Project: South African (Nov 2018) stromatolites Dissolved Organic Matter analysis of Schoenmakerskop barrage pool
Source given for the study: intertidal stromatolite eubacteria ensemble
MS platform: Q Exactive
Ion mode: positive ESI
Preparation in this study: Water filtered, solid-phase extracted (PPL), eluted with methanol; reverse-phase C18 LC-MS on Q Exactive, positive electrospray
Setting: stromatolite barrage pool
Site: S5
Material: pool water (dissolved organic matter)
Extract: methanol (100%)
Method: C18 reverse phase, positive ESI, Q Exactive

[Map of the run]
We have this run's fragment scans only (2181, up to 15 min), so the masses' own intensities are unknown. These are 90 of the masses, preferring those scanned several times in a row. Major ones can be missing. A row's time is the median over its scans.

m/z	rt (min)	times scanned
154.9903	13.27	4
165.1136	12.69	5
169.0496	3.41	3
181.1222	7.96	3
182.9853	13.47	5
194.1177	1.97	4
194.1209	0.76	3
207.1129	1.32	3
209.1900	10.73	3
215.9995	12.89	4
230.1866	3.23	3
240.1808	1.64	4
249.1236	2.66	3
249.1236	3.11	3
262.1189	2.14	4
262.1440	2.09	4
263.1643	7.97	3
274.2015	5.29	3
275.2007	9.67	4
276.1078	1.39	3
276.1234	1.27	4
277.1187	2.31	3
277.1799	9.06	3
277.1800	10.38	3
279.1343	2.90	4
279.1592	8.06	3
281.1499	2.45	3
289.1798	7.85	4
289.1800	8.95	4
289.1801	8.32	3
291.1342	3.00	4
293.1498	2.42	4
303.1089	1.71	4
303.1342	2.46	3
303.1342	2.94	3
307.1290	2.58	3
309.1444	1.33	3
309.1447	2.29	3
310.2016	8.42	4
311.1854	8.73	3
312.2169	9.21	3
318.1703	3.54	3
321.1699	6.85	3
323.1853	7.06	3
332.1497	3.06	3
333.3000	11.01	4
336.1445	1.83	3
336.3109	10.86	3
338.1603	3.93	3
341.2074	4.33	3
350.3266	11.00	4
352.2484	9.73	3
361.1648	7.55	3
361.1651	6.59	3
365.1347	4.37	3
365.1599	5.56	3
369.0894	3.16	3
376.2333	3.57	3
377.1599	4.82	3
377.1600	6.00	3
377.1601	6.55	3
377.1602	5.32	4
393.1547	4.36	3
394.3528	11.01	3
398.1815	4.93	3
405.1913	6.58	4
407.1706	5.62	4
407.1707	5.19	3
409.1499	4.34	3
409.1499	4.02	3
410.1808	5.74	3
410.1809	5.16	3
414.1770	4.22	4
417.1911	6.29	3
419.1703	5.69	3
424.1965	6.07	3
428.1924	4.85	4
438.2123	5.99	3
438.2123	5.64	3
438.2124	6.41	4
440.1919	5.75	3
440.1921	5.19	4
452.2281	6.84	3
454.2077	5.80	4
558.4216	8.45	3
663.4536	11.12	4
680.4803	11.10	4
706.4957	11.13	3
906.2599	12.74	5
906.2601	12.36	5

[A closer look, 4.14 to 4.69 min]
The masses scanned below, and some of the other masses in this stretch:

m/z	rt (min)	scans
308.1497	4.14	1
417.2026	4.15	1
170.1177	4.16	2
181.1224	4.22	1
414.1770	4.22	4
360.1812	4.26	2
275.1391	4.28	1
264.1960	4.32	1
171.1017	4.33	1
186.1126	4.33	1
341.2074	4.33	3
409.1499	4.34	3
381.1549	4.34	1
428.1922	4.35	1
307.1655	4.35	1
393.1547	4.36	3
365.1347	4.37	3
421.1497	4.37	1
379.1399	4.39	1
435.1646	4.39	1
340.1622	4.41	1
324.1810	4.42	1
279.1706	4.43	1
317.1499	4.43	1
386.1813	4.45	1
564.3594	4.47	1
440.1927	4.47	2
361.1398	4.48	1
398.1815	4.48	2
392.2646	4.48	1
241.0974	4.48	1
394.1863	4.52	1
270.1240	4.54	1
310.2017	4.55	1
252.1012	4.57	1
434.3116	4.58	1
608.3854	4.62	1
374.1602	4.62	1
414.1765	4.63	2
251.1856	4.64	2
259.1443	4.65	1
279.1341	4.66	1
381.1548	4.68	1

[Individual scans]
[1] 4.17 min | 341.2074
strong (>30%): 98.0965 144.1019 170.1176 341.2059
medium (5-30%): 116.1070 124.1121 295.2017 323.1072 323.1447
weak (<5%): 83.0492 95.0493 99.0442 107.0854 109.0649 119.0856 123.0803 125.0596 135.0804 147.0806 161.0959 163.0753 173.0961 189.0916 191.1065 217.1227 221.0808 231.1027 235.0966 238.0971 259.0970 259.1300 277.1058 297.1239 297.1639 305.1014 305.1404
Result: [M+H]+ of C17H28N2O5: Perindoprilat, CCCC(NC(C)C(=O)N1C(C(=O)O)CC2CCCCC21)C(=O)O, or an isomer much like it. Class: Carboxylic acids and derivatives.
Annotated peaks:
341.2059 = precursor
295.2017 = C16H27N2O3+ (CH2O2 lost)
170.1176 = C9H16NO2+
144.1019 = C7H14NO2+
124.1121 = C8H14N+
116.1070 = C6H14NO+
98.0965 = C6H12N+

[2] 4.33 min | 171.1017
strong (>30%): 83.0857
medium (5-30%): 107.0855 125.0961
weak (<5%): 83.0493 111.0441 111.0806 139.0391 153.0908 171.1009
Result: Composition C9H15O3+; not identified further. Class: Lactones.
Annotated peaks:
171.1009 = precursor
125.0961 = C8H13O+ (CH2O2 lost)
107.0855 = C8H11+ (CH2O2 + H2O lost)
83.0857 = C6H11+ (C3H4O3 lost)

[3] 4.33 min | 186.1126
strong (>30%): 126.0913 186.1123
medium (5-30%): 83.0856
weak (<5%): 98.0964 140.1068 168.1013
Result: Composition C9H16NO3+; not identified further.
Annotated peaks:
186.1123 = precursor
126.0913 = C7H12NO+ (C2H4O2 lost)
83.0856 = C6H11+

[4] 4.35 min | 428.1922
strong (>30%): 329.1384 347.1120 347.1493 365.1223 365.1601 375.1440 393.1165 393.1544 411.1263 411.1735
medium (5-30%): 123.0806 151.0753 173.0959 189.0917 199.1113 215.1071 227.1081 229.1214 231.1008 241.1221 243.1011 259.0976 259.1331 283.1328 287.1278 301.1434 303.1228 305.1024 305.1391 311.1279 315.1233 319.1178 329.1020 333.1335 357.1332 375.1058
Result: C20H30NO9+; most likely C20H26O9 as [M+NH4]+. No structure assigned.
Annotated peaks:
393.1544 = C20H25O8+ (H2O + NH3 lost)
375.1440 = C20H23O7+ (2 H2O + NH3 lost)
365.1601 = C19H25O7+ (CH5NO2 lost)
365.1223 = C18H21O8+
357.1332 = C20H21O6+
347.1493 = C19H23O6+
347.1120 = C18H19O7+
333.1335 = C18H21O6+
329.1384 = C19H21O5+
329.1020 = C18H17O6+
319.1178 = C17H19O6+
315.1233 = C18H19O5+
311.1279 = C19H19O4+
305.1391 = C17H21O5+
303.1228 = C17H19O5+
301.1434 = C18H21O4+
287.1278 = C17H19O4+
283.1328 = C18H19O3+
259.1331 = C16H19O3+
231.1008 = C14H15O3+
229.1214 = C15H17O2+
215.1071 = C14H15O2+
199.1113 = C14H15O+
189.0917 = C12H13O2+
173.0959 = C12H13O+
151.0753 = C9H11O2+

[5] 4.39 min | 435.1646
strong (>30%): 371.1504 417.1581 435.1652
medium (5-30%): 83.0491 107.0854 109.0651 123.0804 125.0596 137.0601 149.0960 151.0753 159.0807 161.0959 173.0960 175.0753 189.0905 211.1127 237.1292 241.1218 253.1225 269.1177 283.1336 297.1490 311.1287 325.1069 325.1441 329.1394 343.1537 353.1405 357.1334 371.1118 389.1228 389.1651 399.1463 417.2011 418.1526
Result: Tentative composition C22H27O9+. A better scan would help confirm this.
Annotated peaks:
435.1652 = precursor
389.1228 = C20H21O8+ (C2H6O lost)
371.1118 = C20H19O7+
357.1334 = C20H21O6+ (C2H6O3 lost)
343.1537 = C20H23O5+ (C2H4O4 lost)
325.1441 = C20H21O4+
325.1069 = C19H17O5+
311.1287 = C19H19O4+
297.1490 = C19H21O3+
283.1336 = C18H19O3+
269.1177 = C17H17O3+
253.1225 = C17H17O2+
241.1218 = C16H17O2+
211.1127 = C15H15O+
189.0905 = C12H13O2+
175.0753 = C11H11O2+
173.0960 = C12H13O+
161.0959 = C11H13O+
159.0807 = C11H11O+
151.0753 = C9H11O2+
149.0960 = C10H13O+
137.0601 = C8H9O2+
125.0596 = C7H9O2+
109.0651 = C7H9O+
107.0854 = C8H11+
83.0491 = C5H7O+

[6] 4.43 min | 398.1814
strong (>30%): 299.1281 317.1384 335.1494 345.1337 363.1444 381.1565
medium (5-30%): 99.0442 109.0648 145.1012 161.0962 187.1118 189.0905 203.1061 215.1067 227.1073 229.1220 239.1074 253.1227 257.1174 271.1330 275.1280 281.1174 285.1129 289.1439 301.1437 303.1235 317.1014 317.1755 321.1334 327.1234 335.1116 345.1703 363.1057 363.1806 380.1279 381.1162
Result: C19H28NO8+; most likely C19H24O8 as [M+NH4]+. No structure assigned.
Annotated peaks:
363.1444 = C19H23O7+ (H2O + NH3 lost)
345.1337 = C19H21O6+ (2 H2O + NH3 lost)
335.1494 = C18H23O6+ (CH5NO2 lost)
335.1116 = C17H19O7+
327.1234 = C19H19O5+
321.1334 = C17H21O6+ (C2H7NO2 lost)
317.1384 = C18H21O5+
317.1014 = C17H17O6+
303.1235 = C17H19O5+
301.1437 = C18H21O4+
299.1281 = C18H19O4+
289.1439 = C17H21O4+
285.1129 = C17H17O4+
281.1174 = C18H17O3+
275.1280 = C16H19O4+
271.1330 = C17H19O3+
257.1174 = C16H17O3+
253.1227 = C17H17O2+
239.1074 = C16H15O2+
229.1220 = C15H17O2+
215.1067 = C14H15O2+
203.1061 = C13H15O2+
189.0905 = C12H13O2+
187.1118 = C13H15O+
161.0962 = C11H13O+
145.1012 = C11H13+
109.0648 = C7H9O+
99.0442 = C5H7O2+

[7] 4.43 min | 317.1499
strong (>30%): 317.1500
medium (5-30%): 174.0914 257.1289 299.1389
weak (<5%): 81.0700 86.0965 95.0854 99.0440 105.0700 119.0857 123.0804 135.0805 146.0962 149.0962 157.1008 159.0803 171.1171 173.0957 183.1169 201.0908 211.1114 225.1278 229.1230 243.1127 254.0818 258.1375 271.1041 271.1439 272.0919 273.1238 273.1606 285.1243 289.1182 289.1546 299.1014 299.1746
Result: Composition C17H21N2O4+; not identified further.
Annotated peaks:
317.1500 = precursor
299.1389 = C17H19N2O3+ (H2O lost)
289.1546 = C16H21N2O3+ (CO lost)
289.1182 = C15H17N2O4+ (C2H4 lost)
285.1243 = C16H17N2O3+ (CH4O lost)
273.1606 = C16H21N2O2+ (CO2 lost)
273.1238 = C15H17N2O3+ (C2H4O lost)
271.1439 = C16H19N2O2+ (CH2O2 lost)
257.1289 = C15H17N2O2+ (C2H4O2 lost)
254.0818 = C15H12NO3+
243.1127 = C14H15N2O2+ (C3H6O2 lost)
229.1230 = C15H17O2+ (C2H4N2O2 lost)
211.1114 = C15H15O+
183.1169 = C14H15+
174.0914 = C11H12NO+
173.0957 = C12H13O+
157.1008 = C12H13+
149.0962 = C10H13O+
146.0962 = C10H12N+
119.0857 = C9H11+
99.0440 = C5H7O2+
95.0854 = C7H11+
86.0965 = C5H12N+

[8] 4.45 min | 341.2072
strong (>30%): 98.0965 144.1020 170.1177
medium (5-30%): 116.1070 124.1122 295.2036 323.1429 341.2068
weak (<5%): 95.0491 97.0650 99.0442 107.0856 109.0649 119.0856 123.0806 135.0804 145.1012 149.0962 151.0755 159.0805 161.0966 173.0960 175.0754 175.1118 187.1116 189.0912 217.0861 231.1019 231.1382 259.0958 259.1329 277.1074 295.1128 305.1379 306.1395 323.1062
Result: [M+H]+ of C17H28N2O5: Perindoprilat, CCCC(NC(C)C(=O)N1C(C(=O)O)CC2CCCCC21)C(=O)O, or an isomer much like it.
Annotated peaks:
341.2068 = precursor
170.1177 = C9H16NO2+
144.1020 = C7H14NO2+
124.1122 = C8H14N+
116.1070 = C6H14NO+
98.0965 = C6H12N+

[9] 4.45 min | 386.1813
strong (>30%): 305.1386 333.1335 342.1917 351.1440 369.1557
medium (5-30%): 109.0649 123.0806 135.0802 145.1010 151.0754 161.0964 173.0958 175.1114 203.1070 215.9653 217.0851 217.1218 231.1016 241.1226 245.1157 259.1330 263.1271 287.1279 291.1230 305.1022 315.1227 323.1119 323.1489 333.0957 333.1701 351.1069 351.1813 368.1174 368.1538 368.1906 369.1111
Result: Composition C18H28NO8+; not identified further.
Annotated peaks:
351.1440 = C18H23O7+ (H2O + NH3 lost)
342.1917 = C17H28NO6+ (CO2 lost)
333.1335 = C18H21O6+ (2 H2O + NH3 lost)
323.1489 = C17H23O6+ (CH5NO2 lost)
323.1119 = C16H19O7+
315.1227 = C18H19O5+
305.1386 = C17H21O5+
305.1022 = C16H17O6+
291.1230 = C16H19O5+
287.1279 = C17H19O4+
263.1271 = C15H19O4+
259.1330 = C16H19O3+
241.1226 = C16H17O2+
217.1218 = C14H17O2+
203.1070 = C13H15O2+
175.1114 = C12H15O+
173.0958 = C12H13O+
161.0964 = C11H13O+
151.0754 = C9H11O2+
145.1010 = C11H13+
109.0649 = C7H9O+

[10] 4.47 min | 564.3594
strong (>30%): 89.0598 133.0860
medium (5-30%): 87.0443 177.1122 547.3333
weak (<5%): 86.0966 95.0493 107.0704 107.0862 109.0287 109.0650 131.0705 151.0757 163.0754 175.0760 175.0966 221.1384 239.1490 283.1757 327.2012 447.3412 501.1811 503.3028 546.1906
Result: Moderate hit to dodecaethylene glycol, OCCOCCOCCOCCOCCOCCOCCOCCOCCOCCOCCOCCO; C24H50O13 as [M+NH4]+. The formula is firmer than the structure.
Annotated peaks:
547.3333 = C24H51O13+ (NH3 lost)
221.1384 = C10H21O5+
177.1122 = C8H17O4+
175.0966 = C8H15O4+
131.0705 = C6H11O3+
89.0598 = C4H9O2+
87.0443 = C4H7O2+

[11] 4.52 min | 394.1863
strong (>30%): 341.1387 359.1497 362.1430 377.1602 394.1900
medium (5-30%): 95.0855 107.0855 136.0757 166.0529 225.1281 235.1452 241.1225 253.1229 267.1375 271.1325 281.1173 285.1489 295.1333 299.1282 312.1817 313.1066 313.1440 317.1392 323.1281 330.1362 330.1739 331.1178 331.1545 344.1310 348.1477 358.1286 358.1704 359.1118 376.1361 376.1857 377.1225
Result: C20H28NO7+; most likely C20H24O7 as [M+NH4]+. No structure assigned.
Annotated peaks:
394.1900 = precursor
377.1602 = C20H25O7+ (NH3 lost)
359.1497 = C20H23O6+ (H2O + NH3 lost)
341.1387 = C20H21O5+ (2 H2O + NH3 lost)
331.1545 = C19H23O5+ (CH5NO2 lost)
331.1178 = C18H19O6+
323.1281 = C20H19O4+
317.1392 = C18H21O5+ (C2H7NO2 lost)
313.1440 = C19H21O4+
313.1066 = C18H17O5+
299.1282 = C18H19O4+
295.1333 = C19H19O3+
285.1489 = C18H21O3+
281.1173 = C18H17O3+
271.1325 = C17H19O3+
267.1375 = C18H19O2+
253.1229 = C17H17O2+
241.1225 = C16H17O2+
225.1281 = C16H17O+
107.0855 = C8H11+
95.0855 = C7H11+
Ranked candidates for C20H24O7 [M+NH4]+:
0.19 Ailanthone, C=C1C(O)C2(O)OCC34C(CC5C(C)=CC(=O)C(O)C5(C)C23)OC(=O)CC14
0.81 not listed

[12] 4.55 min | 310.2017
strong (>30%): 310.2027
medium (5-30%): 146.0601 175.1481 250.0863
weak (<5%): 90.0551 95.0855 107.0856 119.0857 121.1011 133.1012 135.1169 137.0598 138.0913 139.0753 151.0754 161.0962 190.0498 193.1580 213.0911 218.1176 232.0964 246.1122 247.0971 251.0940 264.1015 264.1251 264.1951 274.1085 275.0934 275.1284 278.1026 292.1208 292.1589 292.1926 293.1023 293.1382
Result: Composition C17H28NO4+; not identified further.
Annotated peaks:
310.2027 = precursor
264.1951 = C16H26NO2+ (CH2O2 lost)
193.1580 = C13H21O+
175.1481 = C13H19+
161.0962 = C11H13O+
151.0754 = C9H11O2+
146.0601 = C9H8NO+
139.0753 = C8H11O2+
138.0913 = C8H12NO+
137.0598 = C8H9O2+
135.1169 = C10H15+
119.0857 = C9H11+
107.0856 = C8H11+
95.0855 = C7H11+
90.0551 = C3H8NO2+

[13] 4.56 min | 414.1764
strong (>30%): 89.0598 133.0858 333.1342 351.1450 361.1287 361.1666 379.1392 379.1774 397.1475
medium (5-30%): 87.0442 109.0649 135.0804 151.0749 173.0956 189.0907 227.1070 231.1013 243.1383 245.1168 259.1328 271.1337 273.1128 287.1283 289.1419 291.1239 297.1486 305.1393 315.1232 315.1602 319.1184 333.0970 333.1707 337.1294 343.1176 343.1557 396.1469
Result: C19H28NO9+; most likely C19H24O9 as [M+NH4]+. No structure assigned.
Annotated peaks:
379.1392 = C19H23O8+ (H2O + NH3 lost)
361.1287 = C19H21O7+ (2 H2O + NH3 lost)
343.1176 = C19H19O6+
333.1342 = C18H21O6+
333.0970 = C17H17O7+
319.1184 = C17H19O6+
315.1232 = C18H19O5+
287.1283 = C17H19O4+
273.1128 = C16H17O4+
271.1337 = C17H19O3+
259.1328 = C16H19O3+
245.1168 = C15H17O3+
243.1383 = C16H19O2+
231.1013 = C14H15O3+
227.1070 = C15H15O2+
189.0907 = C12H13O2+
173.0956 = C12H13O+
151.0749 = C9H11O2+
109.0649 = C7H9O+
89.0598 = C4H9O2+
87.0442 = C4H7O2+

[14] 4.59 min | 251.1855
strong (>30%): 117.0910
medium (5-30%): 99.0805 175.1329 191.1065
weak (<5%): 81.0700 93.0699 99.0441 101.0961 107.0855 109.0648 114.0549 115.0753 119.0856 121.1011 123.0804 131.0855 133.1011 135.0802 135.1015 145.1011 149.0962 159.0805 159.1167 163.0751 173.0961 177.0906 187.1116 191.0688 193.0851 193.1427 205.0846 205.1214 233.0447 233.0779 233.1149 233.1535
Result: C12H27O5+; most likely C12H26O5 as [M+H]+. No structure assigned. Class: Organooxygen compounds.
Annotated peaks:
175.1329 = C9H19O3+ (C3H8O2 lost)
135.1015 = C6H15O3+
117.0910 = C6H13O2+
99.0805 = C6H11O+

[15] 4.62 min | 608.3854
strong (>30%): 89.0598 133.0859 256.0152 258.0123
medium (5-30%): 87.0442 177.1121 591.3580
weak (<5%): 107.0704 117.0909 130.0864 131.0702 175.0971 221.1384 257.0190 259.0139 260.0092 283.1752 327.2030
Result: [M+NH4]+ of C26H54O14: HO-PEG13-OH, OCCOCCOCCOCCOCCOCCOCCOCCOCCOCCOCCOCCOCCO.
Annotated peaks:
591.3580 = C26H55O14+ (NH3 lost)
177.1121 = C8H17O4+ from *CCOCCOCCOCCO
131.0702 = C6H11O3+
89.0598 = C4H9O2+ from *CCOCCO
87.0442 = C4H7O2+
Ranked candidates for C26H54O14 [M+NH4]+:
0.93 HO-PEG13-OH, OCCOCCOCCOCCOCCOCCOCCOCCOCCOCCOCCOCCOCCO
0.07 not listed

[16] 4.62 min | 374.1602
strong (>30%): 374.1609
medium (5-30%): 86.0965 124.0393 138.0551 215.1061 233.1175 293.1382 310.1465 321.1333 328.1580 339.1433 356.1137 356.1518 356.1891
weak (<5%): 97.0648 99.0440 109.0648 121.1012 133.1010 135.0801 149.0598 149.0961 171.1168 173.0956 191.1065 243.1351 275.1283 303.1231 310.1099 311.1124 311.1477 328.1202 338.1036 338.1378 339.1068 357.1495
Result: Tentative composition C20H24NO6+.
Annotated peaks:
374.1609 = precursor
338.1378 = C20H20NO4+ (2 H2O lost)
321.1333 = C17H21O6+ (C3H3N lost)
303.1231 = C17H19O5+ (C3H5NO lost)
293.1382 = C16H21O5+ (C4H3NO lost)
275.1283 = C16H19O4+ (C4H5NO2 lost)
233.1175 = C14H17O3+
215.1061 = C14H15O2+
191.1065 = C12H15O2+
173.0956 = C12H13O+
171.1168 = C13H15+
149.0961 = C10H13O+
149.0598 = C9H9O2+
138.0551 = C7H8NO2+
124.0393 = C6H6NO2+
109.0648 = C7H9O+
99.0440 = C5H7O2+
97.0648 = C6H9O+
86.0965 = C5H12N+

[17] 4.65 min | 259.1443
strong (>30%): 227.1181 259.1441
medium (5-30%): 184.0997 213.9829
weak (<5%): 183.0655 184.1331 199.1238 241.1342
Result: C15H19N2O2+; most likely C15H18N2O2 as [M+H]+. No structure assigned.
Annotated peaks:
259.1441 = precursor
227.1181 = C14H15N2O+ (CH4O lost)
199.1238 = C13H15N2+ (C2H4O2 lost)

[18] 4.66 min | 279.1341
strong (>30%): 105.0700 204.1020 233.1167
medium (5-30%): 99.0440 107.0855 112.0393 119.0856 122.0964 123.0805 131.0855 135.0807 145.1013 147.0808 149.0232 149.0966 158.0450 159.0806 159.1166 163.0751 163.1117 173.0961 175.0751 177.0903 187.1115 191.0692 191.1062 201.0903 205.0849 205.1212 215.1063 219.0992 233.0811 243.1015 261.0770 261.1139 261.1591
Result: C14H19N2O4+; most likely C14H18N2O4 as [M+H]+. No structure assigned.
Annotated peaks:
233.0811 = C13H13O4+ (CH6N2 lost)
204.1020 = C12H14NO2+ (C2H5NO2 lost)
201.0903 = C13H13O2+ (CH6N2O2 lost)
191.1062 = C12H15O2+ (C2H4N2O2 lost)
187.1115 = C13H15O+ (CH4N2O3 lost)
177.0903 = C11H13O2+
175.0751 = C11H11O2+
173.0961 = C12H13O+
163.1117 = C11H15O+
163.0751 = C10H11O2+
159.1166 = C12H15+
159.0806 = C11H11O+
158.0450 = C6H8NO4+
149.0966 = C10H13O+
149.0232 = C8H5O3+
147.0808 = C10H11O+
145.1013 = C11H13+
131.0855 = C10H11+
122.0964 = C8H12N+
119.0856 = C9H11+
112.0393 = C5H6NO2+
107.0855 = C8H11+
105.0700 = C8H9+
99.0440 = C5H7O2+
Ranked candidates for C14H18N2O4 [M+H]+:
0.21 2-[[4-oxo-4-(2-phenylethylamino)butanoyl]amino]acetic acid, O=C(O)CNC(=O)CCC(=O)NCCc1ccccc1 (in silico)
0.79 not listed

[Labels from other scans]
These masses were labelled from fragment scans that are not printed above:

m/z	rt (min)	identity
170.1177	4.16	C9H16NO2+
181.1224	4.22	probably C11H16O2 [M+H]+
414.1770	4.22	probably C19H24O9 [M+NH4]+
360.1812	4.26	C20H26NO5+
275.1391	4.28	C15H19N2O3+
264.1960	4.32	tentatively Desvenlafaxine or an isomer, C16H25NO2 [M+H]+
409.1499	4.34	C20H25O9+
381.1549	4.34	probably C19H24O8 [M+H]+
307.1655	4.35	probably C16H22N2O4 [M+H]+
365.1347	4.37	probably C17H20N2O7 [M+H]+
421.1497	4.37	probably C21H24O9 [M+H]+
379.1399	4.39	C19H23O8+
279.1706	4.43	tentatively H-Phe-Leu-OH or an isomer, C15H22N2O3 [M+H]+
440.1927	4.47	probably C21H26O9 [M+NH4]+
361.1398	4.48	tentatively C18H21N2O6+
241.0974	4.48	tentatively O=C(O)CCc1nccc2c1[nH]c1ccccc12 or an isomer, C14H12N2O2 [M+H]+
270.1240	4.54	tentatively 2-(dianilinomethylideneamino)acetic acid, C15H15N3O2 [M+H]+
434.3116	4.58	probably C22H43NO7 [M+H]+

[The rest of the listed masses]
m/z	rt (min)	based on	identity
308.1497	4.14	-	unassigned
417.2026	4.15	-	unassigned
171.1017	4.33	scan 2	C9H15O3+
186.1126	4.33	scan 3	C9H16NO3+
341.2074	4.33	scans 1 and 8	Perindoprilat or an isomer, C17H28N2O5 [M+H]+
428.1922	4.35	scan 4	probably C20H26O9 [M+NH4]+
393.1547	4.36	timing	probably [M+H-H2O]+ of the molecule that gives 428.1922 (C20H26O9)
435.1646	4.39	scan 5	tentatively C22H27O9+
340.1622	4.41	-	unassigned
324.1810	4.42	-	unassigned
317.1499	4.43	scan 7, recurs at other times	C17H21N2O4+ (perhaps background, or a peak's tail)
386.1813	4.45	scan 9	C18H28NO8+
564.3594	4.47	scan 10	tentatively dodecaethylene glycol or an isomer, C24H50O13 [M+NH4]+, usually a lab contaminant
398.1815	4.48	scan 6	probably C19H24O8 [M+NH4]+
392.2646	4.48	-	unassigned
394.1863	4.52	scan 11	probably C20H24O7 [M+NH4]+
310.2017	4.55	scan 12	C17H28NO4+
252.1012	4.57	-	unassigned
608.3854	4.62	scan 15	HO-PEG13-OH, C26H54O14 [M+NH4]+, usually a lab contaminant
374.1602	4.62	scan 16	tentatively C20H24NO6+
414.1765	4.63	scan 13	probably C19H24O9 [M+NH4]+
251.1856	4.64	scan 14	probably C12H26O5 [M+H]+
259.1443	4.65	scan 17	probably C15H18N2O2 [M+H]+
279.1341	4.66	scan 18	probably C14H18N2O4 [M+H]+
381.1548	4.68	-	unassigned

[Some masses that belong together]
- At 4.35 min, 2 masses probably come from one molecule, C20H26O9: 428.1922 [M+NH4]+ and 393.1547 [M+H-H2O]+.